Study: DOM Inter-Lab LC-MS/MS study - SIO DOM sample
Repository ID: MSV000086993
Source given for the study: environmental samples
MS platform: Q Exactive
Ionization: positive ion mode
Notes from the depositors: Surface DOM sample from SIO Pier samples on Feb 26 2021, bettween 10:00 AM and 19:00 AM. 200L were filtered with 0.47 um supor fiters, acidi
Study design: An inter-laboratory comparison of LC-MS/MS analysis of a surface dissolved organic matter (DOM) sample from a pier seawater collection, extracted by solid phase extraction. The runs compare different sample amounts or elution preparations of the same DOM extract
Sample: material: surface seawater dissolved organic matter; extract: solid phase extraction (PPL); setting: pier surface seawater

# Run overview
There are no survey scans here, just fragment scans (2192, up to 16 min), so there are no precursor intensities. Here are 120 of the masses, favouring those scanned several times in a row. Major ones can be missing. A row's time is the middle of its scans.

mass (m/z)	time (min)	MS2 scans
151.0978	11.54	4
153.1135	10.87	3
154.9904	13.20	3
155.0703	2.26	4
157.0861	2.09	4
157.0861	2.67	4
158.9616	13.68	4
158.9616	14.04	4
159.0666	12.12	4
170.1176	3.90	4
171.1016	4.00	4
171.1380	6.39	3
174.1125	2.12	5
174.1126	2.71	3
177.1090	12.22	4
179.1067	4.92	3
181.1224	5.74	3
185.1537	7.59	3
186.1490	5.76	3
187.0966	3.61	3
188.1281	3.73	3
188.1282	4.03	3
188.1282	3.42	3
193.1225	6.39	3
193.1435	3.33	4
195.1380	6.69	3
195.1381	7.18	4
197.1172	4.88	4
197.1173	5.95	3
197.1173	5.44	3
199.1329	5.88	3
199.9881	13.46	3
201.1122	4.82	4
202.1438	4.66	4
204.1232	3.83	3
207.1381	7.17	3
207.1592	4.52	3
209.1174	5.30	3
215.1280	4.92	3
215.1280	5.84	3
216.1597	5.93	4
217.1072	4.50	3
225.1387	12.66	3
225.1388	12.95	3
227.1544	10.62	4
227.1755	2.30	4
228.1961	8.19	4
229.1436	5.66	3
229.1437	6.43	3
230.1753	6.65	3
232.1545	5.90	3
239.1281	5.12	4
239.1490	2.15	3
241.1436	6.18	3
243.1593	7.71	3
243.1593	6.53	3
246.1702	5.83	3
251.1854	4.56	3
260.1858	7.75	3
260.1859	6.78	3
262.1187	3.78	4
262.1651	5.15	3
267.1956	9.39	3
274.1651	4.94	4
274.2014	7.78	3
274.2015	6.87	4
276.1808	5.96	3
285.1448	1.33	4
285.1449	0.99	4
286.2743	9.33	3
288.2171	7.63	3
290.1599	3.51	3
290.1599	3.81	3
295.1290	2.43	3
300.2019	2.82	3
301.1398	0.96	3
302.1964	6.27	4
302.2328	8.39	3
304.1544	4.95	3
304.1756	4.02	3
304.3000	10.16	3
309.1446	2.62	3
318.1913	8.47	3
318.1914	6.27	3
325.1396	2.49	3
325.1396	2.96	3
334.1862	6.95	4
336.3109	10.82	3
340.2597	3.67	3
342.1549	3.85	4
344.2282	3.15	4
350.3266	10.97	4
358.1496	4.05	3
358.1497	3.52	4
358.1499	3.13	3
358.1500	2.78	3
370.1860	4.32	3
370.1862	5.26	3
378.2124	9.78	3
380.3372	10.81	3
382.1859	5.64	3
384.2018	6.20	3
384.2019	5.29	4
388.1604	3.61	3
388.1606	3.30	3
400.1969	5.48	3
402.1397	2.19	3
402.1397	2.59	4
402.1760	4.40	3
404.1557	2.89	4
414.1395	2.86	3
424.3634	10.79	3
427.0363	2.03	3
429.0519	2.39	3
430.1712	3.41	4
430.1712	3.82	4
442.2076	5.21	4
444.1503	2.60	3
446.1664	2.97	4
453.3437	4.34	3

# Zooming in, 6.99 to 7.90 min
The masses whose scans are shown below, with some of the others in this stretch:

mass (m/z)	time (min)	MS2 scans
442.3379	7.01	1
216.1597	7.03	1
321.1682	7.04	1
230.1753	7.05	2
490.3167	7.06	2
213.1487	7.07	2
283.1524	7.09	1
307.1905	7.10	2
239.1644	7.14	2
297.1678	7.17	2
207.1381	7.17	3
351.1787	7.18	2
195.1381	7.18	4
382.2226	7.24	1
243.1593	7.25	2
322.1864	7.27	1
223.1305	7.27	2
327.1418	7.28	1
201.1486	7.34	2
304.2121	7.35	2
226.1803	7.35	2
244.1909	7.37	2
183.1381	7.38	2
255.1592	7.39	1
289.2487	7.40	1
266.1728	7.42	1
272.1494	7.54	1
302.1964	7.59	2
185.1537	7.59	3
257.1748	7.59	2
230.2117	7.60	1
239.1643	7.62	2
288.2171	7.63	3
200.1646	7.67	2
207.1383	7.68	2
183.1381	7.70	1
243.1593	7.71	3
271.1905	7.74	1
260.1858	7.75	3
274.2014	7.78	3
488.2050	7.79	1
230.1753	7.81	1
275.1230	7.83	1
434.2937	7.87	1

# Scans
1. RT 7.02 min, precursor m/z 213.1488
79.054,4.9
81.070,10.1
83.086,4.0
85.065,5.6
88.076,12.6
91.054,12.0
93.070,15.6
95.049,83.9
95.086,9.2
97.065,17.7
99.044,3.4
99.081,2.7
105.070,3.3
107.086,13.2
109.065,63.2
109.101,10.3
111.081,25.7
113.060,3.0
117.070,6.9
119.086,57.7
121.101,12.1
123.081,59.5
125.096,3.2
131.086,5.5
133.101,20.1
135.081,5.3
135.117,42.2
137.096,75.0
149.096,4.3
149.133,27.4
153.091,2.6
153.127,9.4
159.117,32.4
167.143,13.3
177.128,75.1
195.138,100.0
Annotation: Likely formula C12H20O3 ([M+H]+, ion C12H21O3+).
Assigned peaks:
m/z 79.054 C6H7+ loss of C6H14O3
m/z 81.070 C6H9+ loss of C6H12O3
m/z 85.065 C5H9O+ loss of C7H12O2
m/z 91.054 C7H7+
m/z 93.070 C7H9+ loss of C5H12O3
m/z 95.049 C6H7O+ loss of C6H14O2
m/z 95.086 C7H11+ loss of C5H10O3
m/z 97.065 C6H9O+ loss of C6H12O2
m/z 107.086 C8H11+ loss of C4H10O3
m/z 109.065 C7H9O+ loss of C5H12O2
m/z 109.101 C8H13+ loss of C4H8O3
m/z 111.081 C7H11O+ loss of C5H10O2
m/z 117.070 C9H9+
m/z 119.086 C9H11+
m/z 121.101 C9H13+ loss of C3H8O3
m/z 123.081 C8H11O+ loss of C4H10O2
m/z 131.086 C10H11+
m/z 133.101 C10H13+
m/z 135.081 C9H11O+
m/z 135.117 C10H15+ loss of C2H6O3
m/z 137.096 C9H13O+ loss of C3H8O2
m/z 149.096 C10H13O+
m/z 149.133 C11H17+ loss of CH2O2 + H2O
m/z 153.127 C10H17O+ loss of C2H4O2
m/z 159.117 C12H15+ loss of 3 H2O
m/z 167.143 C11H19O+ loss of CH2O2
m/z 177.128 C12H17O+ loss of 2 H2O
m/z 195.138 C12H19O2+ loss of H2O

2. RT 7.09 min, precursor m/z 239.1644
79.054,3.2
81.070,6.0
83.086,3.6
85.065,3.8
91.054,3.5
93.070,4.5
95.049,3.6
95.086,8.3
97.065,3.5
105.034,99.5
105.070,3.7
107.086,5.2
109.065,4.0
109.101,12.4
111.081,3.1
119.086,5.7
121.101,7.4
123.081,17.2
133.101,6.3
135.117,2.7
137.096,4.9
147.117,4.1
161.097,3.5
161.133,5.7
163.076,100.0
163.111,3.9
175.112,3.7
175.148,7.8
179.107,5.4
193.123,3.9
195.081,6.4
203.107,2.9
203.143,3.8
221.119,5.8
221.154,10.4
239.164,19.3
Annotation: Likely formula C14H22O3 ([M+H]+, ion C14H23O3+).
Assigned peaks:
m/z 81.070 C6H9+ loss of C8H14O3
m/z 93.070 C7H9+ loss of C7H14O3
m/z 95.086 C7H11+ loss of C7H12O3
m/z 105.034 C7H5O+
m/z 107.086 C8H11+ loss of C6H12O3
m/z 109.101 C8H13+ loss of C6H10O3
m/z 119.086 C9H11+ loss of C5H12O3
m/z 121.101 C9H13+ loss of C5H10O3
m/z 123.081 C8H11O+ loss of C6H12O2
m/z 133.101 C10H13+ loss of C4H10O3
m/z 137.096 C9H13O+ loss of C5H10O2
m/z 147.117 C11H15+ loss of C3H8O3
m/z 161.133 C12H17+ loss of C2H6O3
m/z 175.148 C13H19+ loss of CH2O2 + H2O
m/z 179.107 C11H15O2+ loss of C3H8O
m/z 221.154 C14H21O2+ loss of H2O
m/z 239.164 precursor

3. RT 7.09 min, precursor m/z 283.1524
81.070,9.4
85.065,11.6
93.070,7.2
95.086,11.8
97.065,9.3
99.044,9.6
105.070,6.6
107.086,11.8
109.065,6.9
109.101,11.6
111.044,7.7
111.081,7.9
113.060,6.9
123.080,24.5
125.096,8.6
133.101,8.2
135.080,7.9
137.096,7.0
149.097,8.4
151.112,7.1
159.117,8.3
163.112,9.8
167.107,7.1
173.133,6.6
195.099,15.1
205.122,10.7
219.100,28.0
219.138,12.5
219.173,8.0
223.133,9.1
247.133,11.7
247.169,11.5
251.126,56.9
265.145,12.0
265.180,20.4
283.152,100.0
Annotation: Likely formula C13H24O5 ([M+Na]+, ion C13H24NaO5+).
Assigned peaks:
m/z 81.070 C6H9+
m/z 85.065 C5H9O+ loss of C8H15NaO4
m/z 93.070 C7H9+
m/z 95.086 C7H11+ loss of C6H13NaO5
m/z 97.065 C6H9O+ loss of C7H15NaO4
m/z 99.044 C5H7O2+ loss of C8H17NaO3
m/z 105.070 C8H9+
m/z 107.086 C8H11+
m/z 109.065 C7H9O+
m/z 109.101 C8H13+ loss of C5H11NaO5
m/z 111.044 C6H7O2+
m/z 111.081 C7H11O+ loss of C6H13NaO4
m/z 113.060 C6H9O2+ loss of C7H15NaO3
m/z 123.080 C8H11O+
m/z 125.096 C8H13O+ loss of C5H11NaO4
m/z 133.101 C10H13+
m/z 135.080 C9H11O+
m/z 137.096 C9H13O+
m/z 149.097 C10H13O+
m/z 151.112 C10H15O+
m/z 159.117 C12H15+
m/z 163.112 C11H15O+
m/z 167.107 C10H15O2+
m/z 195.099 C9H16NaO3+ loss of C4H8O2
m/z 205.122 C13H17O2+
m/z 223.133 C13H19O3+
m/z 251.126 C12H20NaO4+ loss of CH4O
m/z 283.152 precursor

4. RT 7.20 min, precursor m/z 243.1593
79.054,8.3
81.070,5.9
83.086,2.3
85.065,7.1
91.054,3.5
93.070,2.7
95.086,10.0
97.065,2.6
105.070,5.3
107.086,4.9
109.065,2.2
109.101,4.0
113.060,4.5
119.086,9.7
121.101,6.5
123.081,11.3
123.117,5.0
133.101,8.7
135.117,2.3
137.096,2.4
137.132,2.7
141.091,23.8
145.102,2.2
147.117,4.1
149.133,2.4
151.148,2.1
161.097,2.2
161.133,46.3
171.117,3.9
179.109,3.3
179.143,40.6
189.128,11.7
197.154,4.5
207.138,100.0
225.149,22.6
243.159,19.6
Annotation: Likely formula C13H22O4 ([M+H]+, ion C13H23O4+).
Assigned peaks:
m/z 79.054 C6H7+ loss of C7H16O4
m/z 81.070 C6H9+ loss of C7H14O4
m/z 85.065 C5H9O+ loss of C8H14O3
m/z 95.086 C7H11+ loss of C6H12O4
m/z 105.070 C8H9+
m/z 107.086 C8H11+ loss of C5H12O4
m/z 109.101 C8H13+ loss of C5H10O4
m/z 113.060 C6H9O2+ loss of C7H14O2
m/z 119.086 C9H11+
m/z 121.101 C9H13+ loss of C4H10O4
m/z 123.081 C8H11O+ loss of C5H12O3
m/z 123.117 C9H15+ loss of C4H8O4
m/z 133.101 C10H13+
m/z 141.091 C8H13O2+ loss of C5H10O2
m/z 147.117 C11H15+
m/z 161.133 C12H17+
m/z 179.143 C12H19O+ loss of CH2O2 + H2O
m/z 189.128 C13H17O+ loss of 3 H2O
m/z 197.154 C12H21O2+ loss of CH2O2
m/z 207.138 C13H19O2+ loss of 2 H2O
m/z 225.149 C13H21O3+ loss of H2O
m/z 243.159 precursor

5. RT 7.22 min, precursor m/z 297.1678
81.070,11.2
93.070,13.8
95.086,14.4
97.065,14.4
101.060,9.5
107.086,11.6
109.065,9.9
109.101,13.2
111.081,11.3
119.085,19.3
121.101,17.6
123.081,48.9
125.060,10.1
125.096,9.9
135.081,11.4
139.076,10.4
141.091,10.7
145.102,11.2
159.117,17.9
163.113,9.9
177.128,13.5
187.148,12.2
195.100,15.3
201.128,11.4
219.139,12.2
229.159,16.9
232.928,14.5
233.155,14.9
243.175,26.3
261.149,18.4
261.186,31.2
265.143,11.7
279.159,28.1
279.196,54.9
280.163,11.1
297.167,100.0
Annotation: Likely formula C14H26O5 ([M+Na]+, ion C14H26NaO5+). This ion alone may not settle the call.
Assigned peaks:
m/z 81.070 C6H9+
m/z 93.070 C7H9+
m/z 95.086 C7H11+
m/z 97.065 C6H9O+
m/z 101.060 C5H9O2+ loss of C9H17NaO3
m/z 107.086 C8H11+
m/z 109.065 C7H9O+
m/z 109.101 C8H13+ loss of C6H13NaO5
m/z 111.081 C7H11O+ loss of C7H15NaO4
m/z 119.085 C9H11+
m/z 121.101 C9H13+
m/z 123.081 C8H11O+
m/z 125.060 C7H9O2+
m/z 125.096 C8H13O+ loss of C6H13NaO4
m/z 135.081 C9H11O+
m/z 139.076 C8H11O2+
m/z 141.091 C8H13O2+ loss of C6H13NaO3
m/z 145.102 C11H13+
m/z 159.117 C12H15+
m/z 163.113 C11H15O+
m/z 177.128 C12H17O+
m/z 195.100 C9H16NaO3+ loss of C5H10O2
m/z 201.128 C14H17O+
m/z 297.167 precursor

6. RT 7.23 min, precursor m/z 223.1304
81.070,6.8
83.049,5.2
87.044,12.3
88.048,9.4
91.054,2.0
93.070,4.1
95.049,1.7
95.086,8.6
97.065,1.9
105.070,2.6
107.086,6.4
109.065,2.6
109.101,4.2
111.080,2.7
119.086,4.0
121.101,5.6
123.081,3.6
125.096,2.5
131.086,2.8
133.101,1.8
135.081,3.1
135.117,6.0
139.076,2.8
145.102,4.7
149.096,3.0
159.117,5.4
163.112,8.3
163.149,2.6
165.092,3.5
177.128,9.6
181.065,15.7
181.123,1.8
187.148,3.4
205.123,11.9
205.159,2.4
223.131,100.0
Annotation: Likely formula C11H20O3 ([M+Na]+, ion C11H20NaO3+). This ion alone may not settle the call.
Assigned peaks:
m/z 81.070 C6H9+ loss of C5H11NaO3
m/z 83.049 C5H7O+ loss of C6H13NaO2
m/z 87.044 C4H7O2+ loss of C7H13NaO
m/z 91.054 C7H7+
m/z 93.070 C7H9+
m/z 95.049 C6H7O+
m/z 95.086 C7H11+ loss of C4H9NaO3
m/z 97.065 C6H9O+ loss of C5H11NaO2
m/z 105.070 C8H9+
m/z 107.086 C8H11+
m/z 109.065 C7H9O+
m/z 109.101 C8H13+ loss of C3H7NaO3
m/z 111.080 C7H11O+ loss of C4H9NaO2
m/z 119.086 C9H11+
m/z 121.101 C9H13+
m/z 123.081 C8H11O+
m/z 125.096 C8H13O+ loss of C3H7NaO2
m/z 131.086 C10H11+
m/z 133.101 C10H13+
m/z 135.081 C9H11O+
m/z 135.117 C10H15+
m/z 139.076 C8H11O2+
m/z 145.102 C11H13+
m/z 149.096 C10H13O+
m/z 163.112 C11H15O+
m/z 181.123 C11H17O2+
m/z 223.131 precursor

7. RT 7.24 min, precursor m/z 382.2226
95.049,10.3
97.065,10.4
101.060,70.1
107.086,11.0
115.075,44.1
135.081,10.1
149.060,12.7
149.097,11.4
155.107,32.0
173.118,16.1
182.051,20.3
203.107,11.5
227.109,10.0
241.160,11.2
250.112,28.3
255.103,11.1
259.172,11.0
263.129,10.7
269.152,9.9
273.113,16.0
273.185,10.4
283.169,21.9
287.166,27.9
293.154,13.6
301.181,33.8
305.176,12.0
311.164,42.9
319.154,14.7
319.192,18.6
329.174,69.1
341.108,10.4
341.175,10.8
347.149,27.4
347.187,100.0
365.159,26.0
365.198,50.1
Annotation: Likely formula C20H28O6 ([M+NH4]+, ion C20H32NO6+).
Assigned peaks:
m/z 95.049 C6H7O+
m/z 97.065 C6H9O+
m/z 101.060 C5H9O2+
m/z 107.086 C8H11+
m/z 115.075 C6H11O2+
m/z 135.081 C9H11O+
m/z 149.060 C9H9O2+
m/z 149.097 C10H13O+
m/z 155.107 C9H15O2+
m/z 173.118 C9H17O3+
m/z 203.107 C13H15O2+ loss of C7H17NO4
m/z 241.160 C17H21O+
m/z 263.129 C15H19O4+ loss of C5H13NO2
m/z 273.185 C18H25O2+ loss of C2H7NO4
m/z 283.169 C19H23O2+
m/z 293.154 C20H21O2+
m/z 301.181 C19H25O3+
m/z 305.176 C18H25O4+ loss of C2H7NO2
m/z 311.164 C20H23O3+
m/z 319.154 C18H23O5+
m/z 319.192 C19H27O4+ loss of CH5NO2
m/z 329.174 C20H25O4+ loss of 2 H2O + NH3

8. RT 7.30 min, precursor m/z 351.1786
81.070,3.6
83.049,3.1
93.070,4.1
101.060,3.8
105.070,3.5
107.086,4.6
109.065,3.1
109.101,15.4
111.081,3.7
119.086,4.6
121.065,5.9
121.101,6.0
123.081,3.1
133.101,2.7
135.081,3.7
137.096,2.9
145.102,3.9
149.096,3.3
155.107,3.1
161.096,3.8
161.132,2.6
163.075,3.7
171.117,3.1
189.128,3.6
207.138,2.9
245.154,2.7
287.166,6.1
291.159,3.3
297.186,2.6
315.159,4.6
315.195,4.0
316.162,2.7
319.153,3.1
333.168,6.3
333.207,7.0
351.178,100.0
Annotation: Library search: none. No confident formula. Losses from the precursor: H2O to 333.168, CH4O to 319.153, C2H4O2 to 291.159. By mass alone: 171.117 C13H15+, 161.132 C12H17+, 155.107 C9H15O2+, 149.096 C10H13O+, 145.102 C11H13+, 137.096 C9H13O+, 135.081 C9H11O+, 133.101 C10H13+, 123.081 C8H11O+, 121.101 C9H13+, 121.065 C8H9O+, 119.086 C9H11+, 111.081 C7H11O+, 109.101 C8H13+, 109.065 C7H9O+, 107.086 C8H11+, 105.070 C8H9+, 101.060 C5H9O2+, 93.070 C7H9+, 83.049 C5H7O+, 81.070 C6H9+.

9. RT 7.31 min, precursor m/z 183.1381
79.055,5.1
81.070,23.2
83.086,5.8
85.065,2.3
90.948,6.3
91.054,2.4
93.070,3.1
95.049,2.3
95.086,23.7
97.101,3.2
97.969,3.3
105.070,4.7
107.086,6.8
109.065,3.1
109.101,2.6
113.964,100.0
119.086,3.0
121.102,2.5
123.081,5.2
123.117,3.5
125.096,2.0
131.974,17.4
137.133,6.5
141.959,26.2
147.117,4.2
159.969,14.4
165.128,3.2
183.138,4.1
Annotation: Likely formula C11H18O2 ([M+H]+, ion C11H19O2+). Much of the strong signal is not assigned to this ion.

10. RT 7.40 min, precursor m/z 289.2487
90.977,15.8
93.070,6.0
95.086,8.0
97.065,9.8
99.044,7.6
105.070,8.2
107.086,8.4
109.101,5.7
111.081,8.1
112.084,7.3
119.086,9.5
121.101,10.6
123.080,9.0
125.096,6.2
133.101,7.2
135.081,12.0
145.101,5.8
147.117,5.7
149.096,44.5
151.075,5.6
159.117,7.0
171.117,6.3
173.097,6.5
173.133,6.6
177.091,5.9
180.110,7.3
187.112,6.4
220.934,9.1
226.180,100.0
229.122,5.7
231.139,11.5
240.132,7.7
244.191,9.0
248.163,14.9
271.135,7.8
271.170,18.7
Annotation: Ion formula probably C15H33N2O3+. The call may need more than this one scan.
Assigned peaks:
m/z 93.070 C7H9+
m/z 95.086 C7H11+
m/z 97.065 C6H9O+
m/z 99.044 C5H7O2+
m/z 105.070 C8H9+
m/z 107.086 C8H11+
m/z 109.101 C8H13+
m/z 111.081 C7H11O+
m/z 119.086 C9H11+
m/z 121.101 C9H13+
m/z 123.080 C8H11O+
m/z 125.096 C8H13O+
m/z 133.101 C10H13+
m/z 135.081 C9H11O+
m/z 145.101 C11H13+
m/z 147.117 C11H15+
m/z 149.096 C10H13O+
m/z 151.075 C9H11O2+
m/z 226.180 C13H24NO2+
m/z 244.191 C13H26NO3+ loss of C2H7N

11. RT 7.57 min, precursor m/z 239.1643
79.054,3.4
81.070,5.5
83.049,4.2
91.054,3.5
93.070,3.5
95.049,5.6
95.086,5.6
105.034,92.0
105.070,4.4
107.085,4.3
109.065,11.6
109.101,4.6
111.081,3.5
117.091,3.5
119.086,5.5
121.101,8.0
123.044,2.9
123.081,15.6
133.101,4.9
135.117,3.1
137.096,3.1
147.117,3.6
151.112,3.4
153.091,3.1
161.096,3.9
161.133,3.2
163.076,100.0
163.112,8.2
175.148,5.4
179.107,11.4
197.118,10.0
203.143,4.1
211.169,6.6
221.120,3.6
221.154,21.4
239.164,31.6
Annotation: Likely formula C14H22O3 ([M+H]+, ion C14H23O3+).
Assigned peaks:
m/z 81.070 C6H9+ loss of C8H14O3
m/z 83.049 C5H7O+ loss of C9H16O2
m/z 95.049 C6H7O+ loss of C8H16O2
m/z 95.086 C7H11+ loss of C7H12O3
m/z 105.034 C7H5O+
m/z 105.070 C8H9+ loss of C6H14O3
m/z 107.085 C8H11+ loss of C6H12O3
m/z 109.065 C7H9O+ loss of C7H14O2
m/z 109.101 C8H13+ loss of C6H10O3
m/z 119.086 C9H11+ loss of C5H12O3
m/z 121.101 C9H13+ loss of C5H10O3
m/z 123.081 C8H11O+ loss of C6H12O2
m/z 133.101 C10H13+ loss of C4H10O3
m/z 163.112 C11H15O+ loss of C3H8O2
m/z 175.148 C13H19+ loss of CH2O2 + H2O
m/z 179.107 C11H15O2+ loss of C3H8O
m/z 197.118 C11H17O3+ loss of C3H6
m/z 203.143 C14H19O+ loss of 2 H2O
m/z 211.169 C13H23O2+ loss of CO
m/z 221.154 C14H21O2+ loss of H2O
m/z 239.164 precursor

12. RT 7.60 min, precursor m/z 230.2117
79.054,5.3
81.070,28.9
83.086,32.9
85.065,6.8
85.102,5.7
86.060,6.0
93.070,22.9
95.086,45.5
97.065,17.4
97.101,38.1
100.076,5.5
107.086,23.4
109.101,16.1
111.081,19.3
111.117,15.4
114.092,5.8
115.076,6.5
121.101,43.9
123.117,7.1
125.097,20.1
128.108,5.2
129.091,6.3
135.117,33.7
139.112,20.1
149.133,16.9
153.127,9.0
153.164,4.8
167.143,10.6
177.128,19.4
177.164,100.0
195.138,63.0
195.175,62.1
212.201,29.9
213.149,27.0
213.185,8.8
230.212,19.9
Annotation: Likely formula C13H27NO2 ([M+H]+, ion C13H28NO2+). Likely class: Fatty Acyls.
Chance of each structure for C13H27NO2 [M+H]+:
NC(=O)CCCCCCCCCCCCO (in silico) 7%
13-amino-tridecanoic acid, NCCCCCCCCCCCCC(=O)O 5%
12-aminotridecanoic acid, CC(N)CCCCCCCCCCC(=O)O 5%
none of these 83%
Assigned peaks:
m/z 79.054 C6H7+
m/z 81.070 C6H9+
m/z 83.086 C6H11+ loss of C7H17NO2
m/z 85.065 C5H9O+ loss of C8H19NO
m/z 85.102 C6H13+ loss of C7H15NO2
m/z 86.060 C4H8NO+ loss of C9H20O
m/z 93.070 C7H9+
m/z 95.086 C7H11+
m/z 97.065 C6H9O+
m/z 97.101 C7H13+ loss of C6H15NO2
m/z 100.076 C5H10NO+ loss of C8H18O
m/z 107.086 C8H11+
m/z 109.101 C8H13+
m/z 111.081 C7H11O+
m/z 111.117 C8H15+ loss of C5H13NO2
m/z 114.092 C6H12NO+ loss of C7H16O
m/z 115.076 C6H11O2+ loss of C7H17N
m/z 121.101 C9H13+
m/z 123.117 C9H15+
m/z 125.097 C8H13O+
m/z 128.108 C7H14NO+ loss of C6H14O
m/z 129.091 C7H13O2+ loss of C6H15N
m/z 135.117 C10H15+
m/z 149.133 C11H17+
m/z 153.164 C11H21+ loss of C2H7NO2
m/z 167.143 C11H19O+
m/z 177.164 C13H21+ loss of 2 H2O + NH3
m/z 195.175 C13H23O+ loss of H2O + NH3
m/z 212.201 C13H26NO+ loss of H2O
m/z 213.185 C13H25O2+ loss of NH3
m/z 230.212 precursor

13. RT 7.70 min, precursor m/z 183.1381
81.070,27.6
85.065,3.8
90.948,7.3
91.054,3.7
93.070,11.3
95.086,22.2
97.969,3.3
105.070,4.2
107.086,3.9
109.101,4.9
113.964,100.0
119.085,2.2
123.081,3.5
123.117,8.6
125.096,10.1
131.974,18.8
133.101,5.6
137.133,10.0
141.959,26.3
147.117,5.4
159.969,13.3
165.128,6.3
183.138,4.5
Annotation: Likely formula C11H18O2 ([M+H]+, ion C11H19O2+). Much of the strong signal is not assigned to this ion.

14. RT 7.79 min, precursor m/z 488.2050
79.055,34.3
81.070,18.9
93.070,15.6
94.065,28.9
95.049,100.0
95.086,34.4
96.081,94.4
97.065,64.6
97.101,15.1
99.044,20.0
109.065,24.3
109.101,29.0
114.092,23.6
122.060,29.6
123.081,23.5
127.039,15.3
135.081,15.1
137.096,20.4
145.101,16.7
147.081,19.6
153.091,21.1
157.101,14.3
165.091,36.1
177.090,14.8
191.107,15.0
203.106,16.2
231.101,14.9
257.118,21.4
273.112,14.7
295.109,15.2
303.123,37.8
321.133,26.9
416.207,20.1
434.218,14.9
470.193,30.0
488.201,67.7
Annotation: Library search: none. Tentative formulas, best first: C27H31NNaO6+ 0.35. By mass alone: 165.091 C10H13O2+, 153.091 C9H13O2+, 145.101 C11H13+, 137.096 C9H13O+, 135.081 C9H11O+, 127.039 C6H7O3+, 123.081 C8H11O+, 122.060 C7H8NO+, 114.092 C6H12NO+, 109.101 C8H13+, 109.065 C7H9O+, 99.044 C5H7O2+, 97.101 C7H13+, 97.065 C6H9O+, 96.081 C6H10N+, 95.086 C7H11+, 95.049 C6H7O+, 94.065 C6H8N+, 93.070 C7H9+, 81.070 C6H9+, 79.055 C6H7+.

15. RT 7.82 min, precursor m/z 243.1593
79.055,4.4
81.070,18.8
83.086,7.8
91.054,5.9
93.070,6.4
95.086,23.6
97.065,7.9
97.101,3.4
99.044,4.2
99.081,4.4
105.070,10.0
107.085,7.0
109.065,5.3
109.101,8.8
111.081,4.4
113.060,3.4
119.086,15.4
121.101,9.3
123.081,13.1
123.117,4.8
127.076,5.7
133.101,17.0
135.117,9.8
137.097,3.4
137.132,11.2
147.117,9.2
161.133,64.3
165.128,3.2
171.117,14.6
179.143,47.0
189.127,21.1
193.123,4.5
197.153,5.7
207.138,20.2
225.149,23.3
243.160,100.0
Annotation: A weak lead: FA 13:2;O2, C13H22O4, [M+H]+.
Assigned peaks:
m/z 79.055 C6H7+ loss of C7H16O4
m/z 81.070 C6H9+ loss of C7H14O4
m/z 83.086 C6H11+ loss of C7H12O4
m/z 91.054 C7H7+
m/z 93.070 C7H9+ loss of C6H14O4
m/z 95.086 C7H11+ loss of C6H12O4
m/z 97.065 C6H9O+ loss of C7H14O3
m/z 97.101 C7H13+ loss of C6H10O4
m/z 99.044 C5H7O2+ loss of C8H16O2
m/z 99.081 C6H11O+ loss of C7H12O3
m/z 105.070 C8H9+
m/z 107.085 C8H11+ loss of C5H12O4
m/z 109.065 C7H9O+ loss of C6H14O3
m/z 109.101 C8H13+ loss of C5H10O4
m/z 111.081 C7H11O+ loss of C6H12O3
m/z 113.060 C6H9O2+ loss of C7H14O2
m/z 119.086 C9H11+
m/z 121.101 C9H13+ loss of C4H10O4
m/z 123.081 C8H11O+ loss of C5H12O3
m/z 123.117 C9H15+ loss of C4H8O4
m/z 127.076 C7H11O2+ loss of C6H12O2
m/z 133.101 C10H13+
m/z 135.117 C10H15+ loss of C3H8O4
m/z 137.097 C9H13O+ loss of C4H10O3
m/z 137.132 C10H17+ loss of C3H6O4
m/z 147.117 C11H15+
m/z 161.133 C12H17+
m/z 165.128 C11H17O+ loss of C2H6O3
m/z 171.117 C13H15+
m/z 179.143 C12H19O+ loss of CH2O2 + H2O
m/z 189.127 C13H17O+ loss of 3 H2O
m/z 193.123 C12H17O2+
m/z 197.153 C12H21O2+ loss of CH2O2
m/z 207.138 C13H19O2+ loss of 2 H2O
m/z 225.149 C13H21O3+ loss of H2O
m/z 243.160 precursor

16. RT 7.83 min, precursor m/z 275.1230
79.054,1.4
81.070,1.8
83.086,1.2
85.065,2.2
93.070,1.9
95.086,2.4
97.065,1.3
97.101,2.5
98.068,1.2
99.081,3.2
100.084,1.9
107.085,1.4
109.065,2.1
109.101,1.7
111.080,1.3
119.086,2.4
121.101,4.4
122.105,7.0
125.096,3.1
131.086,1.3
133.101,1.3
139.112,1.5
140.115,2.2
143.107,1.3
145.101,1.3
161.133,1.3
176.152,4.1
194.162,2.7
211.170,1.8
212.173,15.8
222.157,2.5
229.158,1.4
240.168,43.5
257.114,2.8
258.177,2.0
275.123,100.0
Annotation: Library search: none. No confident formula. By mass alone: 121.101 C9H13+, 119.086 C9H11+, 99.081 C6H11O+, 97.101 C7H13+, 95.086 C7H11+, 85.065 C5H9O+.

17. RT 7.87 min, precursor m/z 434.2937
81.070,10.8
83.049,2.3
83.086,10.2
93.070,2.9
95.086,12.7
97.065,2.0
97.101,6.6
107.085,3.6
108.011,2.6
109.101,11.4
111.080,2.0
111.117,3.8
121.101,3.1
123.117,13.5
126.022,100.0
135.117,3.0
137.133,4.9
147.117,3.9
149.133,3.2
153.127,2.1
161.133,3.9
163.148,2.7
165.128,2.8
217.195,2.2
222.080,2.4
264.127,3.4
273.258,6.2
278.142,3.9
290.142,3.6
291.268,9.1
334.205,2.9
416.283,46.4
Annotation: A weak lead: FA 20:1;O amide of taurine, C22H43NO5S, [M+H]+.
Assigned peaks:
m/z 81.070 C6H9+
m/z 83.086 C6H11+
m/z 95.086 C7H11+
m/z 97.101 C7H13+
m/z 109.101 C8H13+
m/z 123.117 C9H15+
m/z 126.022 C2H8NO3S+
m/z 137.133 C10H17+
m/z 273.258 C20H33+
m/z 291.268 C20H35O+
m/z 416.283 C22H42NO4S+ loss of H2O

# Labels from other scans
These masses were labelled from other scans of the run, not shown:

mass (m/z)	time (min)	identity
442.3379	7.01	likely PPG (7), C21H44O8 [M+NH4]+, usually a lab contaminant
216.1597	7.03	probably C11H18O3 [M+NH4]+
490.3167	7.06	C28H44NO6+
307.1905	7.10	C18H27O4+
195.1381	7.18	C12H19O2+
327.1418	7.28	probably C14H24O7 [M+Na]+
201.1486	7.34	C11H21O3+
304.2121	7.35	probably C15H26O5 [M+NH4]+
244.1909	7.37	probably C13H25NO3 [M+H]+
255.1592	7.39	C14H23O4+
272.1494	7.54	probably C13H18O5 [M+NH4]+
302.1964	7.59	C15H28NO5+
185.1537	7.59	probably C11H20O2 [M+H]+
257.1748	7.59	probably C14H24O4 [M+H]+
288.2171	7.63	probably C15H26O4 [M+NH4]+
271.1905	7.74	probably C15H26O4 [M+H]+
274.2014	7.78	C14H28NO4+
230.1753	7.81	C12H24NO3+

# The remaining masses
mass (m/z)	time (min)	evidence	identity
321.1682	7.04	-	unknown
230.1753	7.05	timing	probably [M+NH4]+ of the molecule that gives 213.1487 (C12H20O3)
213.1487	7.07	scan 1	probably C12H20O3 [M+H]+
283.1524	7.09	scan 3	probably C13H24O5 [M+Na]+
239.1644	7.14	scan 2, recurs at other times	probably C14H22O3 [M+H]+ (perhaps background, or a peak's tail)
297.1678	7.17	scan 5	probably C14H26O5 [M+Na]+
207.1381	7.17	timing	probably [M+H-2H2O]+ of the molecule that gives 243.1593 (C13H22O4)
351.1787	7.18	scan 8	unknown
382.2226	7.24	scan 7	probably C20H28O6 [M+NH4]+
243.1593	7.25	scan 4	probably C13H22O4 [M+H]+
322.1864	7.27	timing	probably [M+NH4]+ of the molecule that gives 327.1418 (C14H24O7)
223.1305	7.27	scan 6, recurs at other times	probably C11H20O3 [M+Na]+ (perhaps background, or a peak's tail)
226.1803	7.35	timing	probably [M+H-H2O]+ of the molecule that gives 244.1909 (C13H25NO3)
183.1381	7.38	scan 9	probably C11H18O2 [M+H]+ (the spectrum may be mixed)
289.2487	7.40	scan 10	tentatively C15H33N2O3+
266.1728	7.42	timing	probably [M+Na]+ of the molecule that gives 244.1909 (C13H25NO3)
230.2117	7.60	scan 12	probably C13H27NO2 [M+H]+
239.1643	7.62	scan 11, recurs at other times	probably C14H22O3 [M+H]+ (perhaps background, or a peak's tail)
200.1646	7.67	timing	probably [M+NH4]+ of the molecule that gives 183.1381 (C11H18O2)
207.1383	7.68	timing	probably [M+H-2H2O]+ of the molecule that gives 243.1593 (tentatively FA 13:2;O2)
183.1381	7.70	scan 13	probably C11H18O2 [M+H]+ (the spectrum may be mixed)
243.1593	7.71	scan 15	tentatively FA 13:2;O2, C13H22O4 [M+H]+
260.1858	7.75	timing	probably [M+NH4]+ of the molecule that gives 243.1593 (tentatively FA 13:2;O2)
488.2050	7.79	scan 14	unknown
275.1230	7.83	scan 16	unknown
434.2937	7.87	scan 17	tentatively FA 20:1;O amide of taurine, C22H43NO5S [M+H]+

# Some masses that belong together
- At 7.07 min, 2 masses probably come from one molecule, C12H20O3: 213.1487 [M+H]+ and 230.1753 [M+NH4]+.
- At 7.25 min, 2 masses probably come from one molecule, C13H22O4: 243.1593 [M+H]+ and 207.1381 [M+H-2H2O]+.
- At 7.28 min, 2 masses probably come from one molecule, C14H24O7: 327.1418 [M+Na]+ and 322.1864 [M+NH4]+.
- At 7.37 min, 3 masses probably come from one molecule, C13H25NO3: 244.1909 [M+H]+, 266.1728 [M+Na]+ and 226.1803 [M+H-H2O]+.
- At 7.70 min, 2 masses probably come from one molecule, C11H18O2: 183.1381 [M+H]+ and 200.1646 [M+NH4]+.
- At 7.71 min, 3 masses probably come from one molecule, tentatively FA 13:2;O2 (C13H22O4): 243.1593 [M+H]+, 260.1858 [M+NH4]+ and 207.1383 [M+H-2H2O]+.